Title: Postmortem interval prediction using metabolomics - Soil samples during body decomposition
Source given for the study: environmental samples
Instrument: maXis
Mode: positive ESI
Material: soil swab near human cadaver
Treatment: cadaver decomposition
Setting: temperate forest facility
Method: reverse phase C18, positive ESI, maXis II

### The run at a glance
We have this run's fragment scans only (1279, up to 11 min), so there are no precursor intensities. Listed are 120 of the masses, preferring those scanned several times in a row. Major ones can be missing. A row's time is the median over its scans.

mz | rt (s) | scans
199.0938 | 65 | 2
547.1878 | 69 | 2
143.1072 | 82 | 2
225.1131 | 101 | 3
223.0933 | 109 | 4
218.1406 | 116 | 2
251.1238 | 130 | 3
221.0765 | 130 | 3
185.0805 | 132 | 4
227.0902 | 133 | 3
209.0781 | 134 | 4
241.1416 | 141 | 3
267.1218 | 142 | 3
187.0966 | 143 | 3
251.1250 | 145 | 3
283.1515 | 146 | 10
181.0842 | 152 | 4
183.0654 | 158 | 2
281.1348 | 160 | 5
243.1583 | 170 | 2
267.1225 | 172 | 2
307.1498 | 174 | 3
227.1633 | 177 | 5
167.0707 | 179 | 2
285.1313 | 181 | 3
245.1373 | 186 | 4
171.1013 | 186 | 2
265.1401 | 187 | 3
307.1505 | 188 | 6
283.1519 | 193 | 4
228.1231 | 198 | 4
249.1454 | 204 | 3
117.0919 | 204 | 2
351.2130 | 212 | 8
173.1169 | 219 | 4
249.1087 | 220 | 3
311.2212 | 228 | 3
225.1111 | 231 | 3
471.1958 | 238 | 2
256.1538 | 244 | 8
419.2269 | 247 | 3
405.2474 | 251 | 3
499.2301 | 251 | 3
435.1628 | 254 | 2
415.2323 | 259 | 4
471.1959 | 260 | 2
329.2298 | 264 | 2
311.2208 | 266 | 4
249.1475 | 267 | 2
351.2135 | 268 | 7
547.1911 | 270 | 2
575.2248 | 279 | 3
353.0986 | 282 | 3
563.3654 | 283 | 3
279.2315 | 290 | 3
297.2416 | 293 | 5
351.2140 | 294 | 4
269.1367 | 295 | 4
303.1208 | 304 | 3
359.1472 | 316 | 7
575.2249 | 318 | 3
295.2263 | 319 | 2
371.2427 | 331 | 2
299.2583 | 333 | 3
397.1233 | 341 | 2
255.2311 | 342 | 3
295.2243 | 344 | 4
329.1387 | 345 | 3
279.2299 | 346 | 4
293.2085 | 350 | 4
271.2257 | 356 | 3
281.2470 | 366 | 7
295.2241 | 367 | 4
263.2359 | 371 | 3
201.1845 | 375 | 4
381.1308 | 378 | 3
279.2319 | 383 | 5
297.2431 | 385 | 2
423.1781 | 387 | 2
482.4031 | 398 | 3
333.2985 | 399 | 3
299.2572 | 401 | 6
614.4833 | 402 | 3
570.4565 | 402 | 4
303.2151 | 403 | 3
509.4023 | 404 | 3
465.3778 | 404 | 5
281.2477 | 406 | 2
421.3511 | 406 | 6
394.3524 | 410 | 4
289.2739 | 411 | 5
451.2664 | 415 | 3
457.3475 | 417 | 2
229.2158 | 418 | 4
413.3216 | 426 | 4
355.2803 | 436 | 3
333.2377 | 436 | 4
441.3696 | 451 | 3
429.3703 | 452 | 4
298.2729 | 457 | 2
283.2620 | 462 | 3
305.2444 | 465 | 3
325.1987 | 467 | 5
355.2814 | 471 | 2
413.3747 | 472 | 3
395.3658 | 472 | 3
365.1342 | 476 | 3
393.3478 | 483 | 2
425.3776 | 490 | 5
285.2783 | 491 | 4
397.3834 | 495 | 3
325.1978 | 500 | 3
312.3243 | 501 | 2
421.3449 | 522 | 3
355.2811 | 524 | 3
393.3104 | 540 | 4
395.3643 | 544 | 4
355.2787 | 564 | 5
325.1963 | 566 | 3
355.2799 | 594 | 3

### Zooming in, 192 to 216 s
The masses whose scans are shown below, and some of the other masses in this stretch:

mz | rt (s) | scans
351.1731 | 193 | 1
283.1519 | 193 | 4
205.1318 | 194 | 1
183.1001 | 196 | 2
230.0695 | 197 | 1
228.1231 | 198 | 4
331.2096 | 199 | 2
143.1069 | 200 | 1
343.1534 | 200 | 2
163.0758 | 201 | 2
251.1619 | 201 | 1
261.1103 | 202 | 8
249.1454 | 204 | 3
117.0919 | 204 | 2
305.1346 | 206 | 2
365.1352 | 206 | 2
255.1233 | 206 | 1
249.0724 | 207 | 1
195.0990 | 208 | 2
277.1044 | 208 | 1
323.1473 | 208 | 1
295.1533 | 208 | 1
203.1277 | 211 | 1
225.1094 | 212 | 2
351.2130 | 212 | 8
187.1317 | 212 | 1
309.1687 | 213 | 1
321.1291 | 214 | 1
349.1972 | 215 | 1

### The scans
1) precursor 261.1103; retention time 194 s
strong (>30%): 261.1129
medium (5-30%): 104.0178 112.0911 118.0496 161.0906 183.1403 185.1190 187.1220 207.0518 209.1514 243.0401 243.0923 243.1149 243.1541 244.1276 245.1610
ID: Ion formula probably C13H18NaO4+. Another ion of the same compound would help confirm this.

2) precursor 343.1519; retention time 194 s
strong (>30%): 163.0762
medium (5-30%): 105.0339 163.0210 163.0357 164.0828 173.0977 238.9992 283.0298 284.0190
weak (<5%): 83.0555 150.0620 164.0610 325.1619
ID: Likely Di(propylene glycol) dibenzoate, CC(COCC(C)OC(=O)c1ccccc1)OC(=O)c1ccccc1 or a close isomer (C20H22O5, [M+H]+).
Assigned peaks: 105.0339: C7H5O+; 163.0762: C10H11O2+; 173.0977: C12H13O+
Possible structures for C20H22O5 [M+H]+ (probability): Di(propylene glycol) dibenzoate, CC(COCC(C)OC(=O)c1ccccc1)OC(=O)c1ccccc1, p=43%; 2-(2-benzoyloxypropoxy)propyl benzoate, CC(COC(=O)c1ccccc1)OCC(C)OC(=O)c1ccccc1, p=7%; none of these, p=50%

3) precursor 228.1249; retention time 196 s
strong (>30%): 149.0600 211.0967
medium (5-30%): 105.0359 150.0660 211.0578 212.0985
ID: Likely 2-(2-Hydroxyethoxy)ethyl benzoate, O=C(OCCOCCO)c1ccccc1 (C11H14O4, [M+NH4]+).
Assigned peaks: 149.0600: C9H9O2+ (piece *CCOC(=O)c1ccccc1); 211.0967: C11H15O4+
Possible structures for C11H14O4 [M+NH4]+ (probability): 2-(2-Hydroxyethoxy)ethyl benzoate, O=C(OCCOCCO)c1ccccc1, p=79%; none of these, p=21%

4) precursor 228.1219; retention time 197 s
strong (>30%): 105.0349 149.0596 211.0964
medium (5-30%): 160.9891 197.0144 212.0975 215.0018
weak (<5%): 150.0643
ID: Likely 2-(2-Hydroxyethoxy)ethyl benzoate, O=C(OCCOCCO)c1ccccc1 (C11H14O4, [M+NH4]+). Likely class: Benzene and substituted derivatives.
Assigned peaks: 105.0349: C7H5O+ benzoyl; 149.0596: C9H9O2+ (piece *CCOC(=O)c1ccccc1); 211.0964: C11H15O4+
Possible structures for C11H14O4 [M+NH4]+ (probability): 2-(2-Hydroxyethoxy)ethyl benzoate, O=C(OCCOCCO)c1ccccc1, p=77%; none of these, p=23%

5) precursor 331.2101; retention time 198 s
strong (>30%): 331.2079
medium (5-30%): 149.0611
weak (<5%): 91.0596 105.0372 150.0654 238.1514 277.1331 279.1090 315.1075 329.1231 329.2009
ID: Composition C15H32NaO6+; not identified further. Another ion of the same compound would help confirm this.

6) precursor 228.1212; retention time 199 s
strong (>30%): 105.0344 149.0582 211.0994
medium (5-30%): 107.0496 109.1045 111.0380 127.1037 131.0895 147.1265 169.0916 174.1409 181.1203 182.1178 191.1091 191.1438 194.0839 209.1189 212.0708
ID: Composition C11H18NO4+; not identified further. A better scan would help confirm this. Much of the strong signal is not assigned to this ion.

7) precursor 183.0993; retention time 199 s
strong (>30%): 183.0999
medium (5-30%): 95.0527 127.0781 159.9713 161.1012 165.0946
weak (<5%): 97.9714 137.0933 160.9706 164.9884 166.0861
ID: Composition C6H11N6O+; not identified further. A better scan would help confirm this.

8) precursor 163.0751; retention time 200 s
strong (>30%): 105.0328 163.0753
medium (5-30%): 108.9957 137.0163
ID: C10H11O2+; most likely C10H10O2 as [M+H]+. No structure assigned.
Assigned peaks: 105.0328: C7H5O+; 163.0753: precursor

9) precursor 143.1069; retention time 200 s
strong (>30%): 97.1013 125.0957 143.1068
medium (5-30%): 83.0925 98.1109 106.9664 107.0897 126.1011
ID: C8H15O2+; most likely C8H14O2 as [M+H]+. No structure assigned. A better scan would help confirm this.
Assigned peaks: 97.1013: C7H13+; 125.0957: C8H13O+; 143.1068: precursor
Possible structures for C8H14O2 [M+H]+ (probability): CCCC1CCCC(=O)O1, p=34%; gamma-Octanolactone, CCCCC1CCC(=O)O1, p=11%; none of these, p=55%

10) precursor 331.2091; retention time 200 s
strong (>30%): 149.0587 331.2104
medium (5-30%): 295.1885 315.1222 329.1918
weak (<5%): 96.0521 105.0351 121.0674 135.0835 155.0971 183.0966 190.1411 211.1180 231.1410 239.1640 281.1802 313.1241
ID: Ion formula probably C15H32NaO6+. Another ion of the same compound would help confirm this.

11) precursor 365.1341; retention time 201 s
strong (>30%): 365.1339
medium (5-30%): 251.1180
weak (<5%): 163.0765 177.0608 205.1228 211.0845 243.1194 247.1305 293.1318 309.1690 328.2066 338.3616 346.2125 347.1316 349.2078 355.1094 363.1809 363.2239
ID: Ion formula probably C20H22NaO5+. Another ion of the same compound would help confirm this.

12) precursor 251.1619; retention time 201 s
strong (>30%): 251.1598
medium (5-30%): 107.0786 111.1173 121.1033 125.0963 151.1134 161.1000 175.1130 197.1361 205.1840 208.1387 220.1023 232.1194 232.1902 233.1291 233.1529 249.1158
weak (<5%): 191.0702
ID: Neutral losses: H2O to 233.1529. Fragments with one fitting formula: 111.1173 C8H15+.

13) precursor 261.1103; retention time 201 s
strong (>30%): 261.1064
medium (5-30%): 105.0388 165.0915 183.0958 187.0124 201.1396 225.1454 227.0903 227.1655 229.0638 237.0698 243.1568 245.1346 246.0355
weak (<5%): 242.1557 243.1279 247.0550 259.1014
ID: Ion formula probably C13H18NaO4+. Another ion of the same compound would help confirm this.

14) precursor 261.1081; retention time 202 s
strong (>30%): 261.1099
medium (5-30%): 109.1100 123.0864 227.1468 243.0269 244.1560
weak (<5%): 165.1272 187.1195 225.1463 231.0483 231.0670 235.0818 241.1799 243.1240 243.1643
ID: Ion formula probably C13H18NaO4+. Another ion of the same compound would help confirm this.

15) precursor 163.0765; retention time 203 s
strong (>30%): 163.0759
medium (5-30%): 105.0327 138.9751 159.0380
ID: Ion formula probably C10H11O2+. A better scan would help confirm this.

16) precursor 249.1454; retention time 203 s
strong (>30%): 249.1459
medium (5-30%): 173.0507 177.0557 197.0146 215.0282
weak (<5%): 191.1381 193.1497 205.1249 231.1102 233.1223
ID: Ion formula probably C13H22NaO3+. Another ion of the same compound would help confirm this.

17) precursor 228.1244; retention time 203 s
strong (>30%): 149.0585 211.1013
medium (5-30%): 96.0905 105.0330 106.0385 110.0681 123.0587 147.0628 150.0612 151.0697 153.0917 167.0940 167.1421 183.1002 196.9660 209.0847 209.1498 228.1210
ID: Ion formula probably C11H18NO4+. A better scan would help confirm this.

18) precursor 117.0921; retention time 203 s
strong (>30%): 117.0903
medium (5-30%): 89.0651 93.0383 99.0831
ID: Composition C6H13O2+; not identified further. A better scan would help confirm this.

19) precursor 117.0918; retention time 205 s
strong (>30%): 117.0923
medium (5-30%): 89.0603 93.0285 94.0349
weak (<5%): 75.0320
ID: Ion formula probably C6H13O2+.

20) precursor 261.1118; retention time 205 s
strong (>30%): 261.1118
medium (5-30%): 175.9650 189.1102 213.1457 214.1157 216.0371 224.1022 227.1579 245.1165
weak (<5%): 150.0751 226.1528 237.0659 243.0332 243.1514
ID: Ion formula probably C13H18NaO4+. Another ion of the same compound would help confirm this.

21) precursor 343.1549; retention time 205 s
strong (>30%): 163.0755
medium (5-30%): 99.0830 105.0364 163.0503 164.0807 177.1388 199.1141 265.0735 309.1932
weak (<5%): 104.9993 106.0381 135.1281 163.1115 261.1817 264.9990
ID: Likely Di(propylene glycol) dibenzoate, CC(COCC(C)OC(=O)c1ccccc1)OC(=O)c1ccccc1 (C20H22O5, [M+H]+). A better scan would help confirm this.
Assigned peaks: 163.0755: C10H11O2+ (piece *CC(C)OC(=O)c1ccccc1); 163.1115: C11H15O+
Possible structures for C20H22O5 [M+H]+ (probability): Di(propylene glycol) dibenzoate, CC(COCC(C)OC(=O)c1ccccc1)OC(=O)c1ccccc1, p=70%; 2-(2-benzoyloxypropoxy)propyl benzoate, CC(COC(=O)c1ccccc1)OCC(C)OC(=O)c1ccccc1, p=7%; none of these, p=23%

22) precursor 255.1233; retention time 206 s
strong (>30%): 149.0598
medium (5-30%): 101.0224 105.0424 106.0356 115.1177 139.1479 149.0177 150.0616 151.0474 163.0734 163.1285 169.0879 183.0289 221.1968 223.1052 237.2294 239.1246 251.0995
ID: Ion formula probably C13H19O5+. A better scan would help confirm this.

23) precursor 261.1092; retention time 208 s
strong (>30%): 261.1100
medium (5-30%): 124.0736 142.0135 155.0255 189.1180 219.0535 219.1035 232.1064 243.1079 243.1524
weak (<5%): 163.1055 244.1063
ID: Ion formula probably C13H18NaO4+. Another ion of the same compound would help confirm this.

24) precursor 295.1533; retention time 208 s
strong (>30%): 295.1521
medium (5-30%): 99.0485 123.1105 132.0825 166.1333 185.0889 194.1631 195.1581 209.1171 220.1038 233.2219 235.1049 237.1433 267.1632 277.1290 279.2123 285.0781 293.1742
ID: Not annotated.

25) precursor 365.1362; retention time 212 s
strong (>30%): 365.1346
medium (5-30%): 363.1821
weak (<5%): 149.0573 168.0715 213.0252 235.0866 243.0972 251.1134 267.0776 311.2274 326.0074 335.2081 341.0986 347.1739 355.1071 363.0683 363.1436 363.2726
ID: Ion formula probably C20H22NaO5+. Another ion of the same compound would help confirm this.

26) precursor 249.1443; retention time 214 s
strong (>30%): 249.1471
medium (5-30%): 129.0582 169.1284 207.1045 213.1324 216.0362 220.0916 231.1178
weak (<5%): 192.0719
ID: Ion formula probably C13H22NaO3+. Another ion of the same compound would help confirm this.

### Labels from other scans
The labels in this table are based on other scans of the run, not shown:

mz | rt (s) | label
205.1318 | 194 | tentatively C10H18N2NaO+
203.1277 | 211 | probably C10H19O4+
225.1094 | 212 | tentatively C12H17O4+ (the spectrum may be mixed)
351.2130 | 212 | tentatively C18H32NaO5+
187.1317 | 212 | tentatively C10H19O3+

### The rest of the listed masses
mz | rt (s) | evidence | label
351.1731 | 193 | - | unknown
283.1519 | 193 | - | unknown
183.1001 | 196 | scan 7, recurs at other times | probably C6H11N6O+ (perhaps background, or a peak's tail)
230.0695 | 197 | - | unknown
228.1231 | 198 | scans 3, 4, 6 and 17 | likely 2-(2-Hydroxyethoxy)ethyl benzoate, C11H14O4 [M+NH4]+, usually a lab contaminant
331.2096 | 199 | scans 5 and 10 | probably C15H32NaO6+
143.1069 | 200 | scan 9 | probably C8H14O2 [M+H]+
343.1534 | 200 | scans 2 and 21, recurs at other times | likely Di(propylene glycol) dibenzoate or an isomer, C20H22O5 [M+H]+, usually a lab contaminant (perhaps background, or a peak's tail)
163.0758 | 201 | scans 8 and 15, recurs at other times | probably C10H10O2 [M+H]+ (perhaps background, or a peak's tail)
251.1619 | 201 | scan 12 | unknown
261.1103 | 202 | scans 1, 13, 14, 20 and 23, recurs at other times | tentatively C13H18NaO4+ (perhaps background, or a peak's tail)
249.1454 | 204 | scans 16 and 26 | tentatively C13H22NaO3+
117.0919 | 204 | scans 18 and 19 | probably C6H13O2+
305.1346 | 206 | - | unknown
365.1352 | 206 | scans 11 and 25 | tentatively C20H22NaO5+
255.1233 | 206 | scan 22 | tentatively C13H19O5+
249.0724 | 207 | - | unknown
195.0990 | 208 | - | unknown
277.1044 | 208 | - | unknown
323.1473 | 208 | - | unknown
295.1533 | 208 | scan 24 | unknown
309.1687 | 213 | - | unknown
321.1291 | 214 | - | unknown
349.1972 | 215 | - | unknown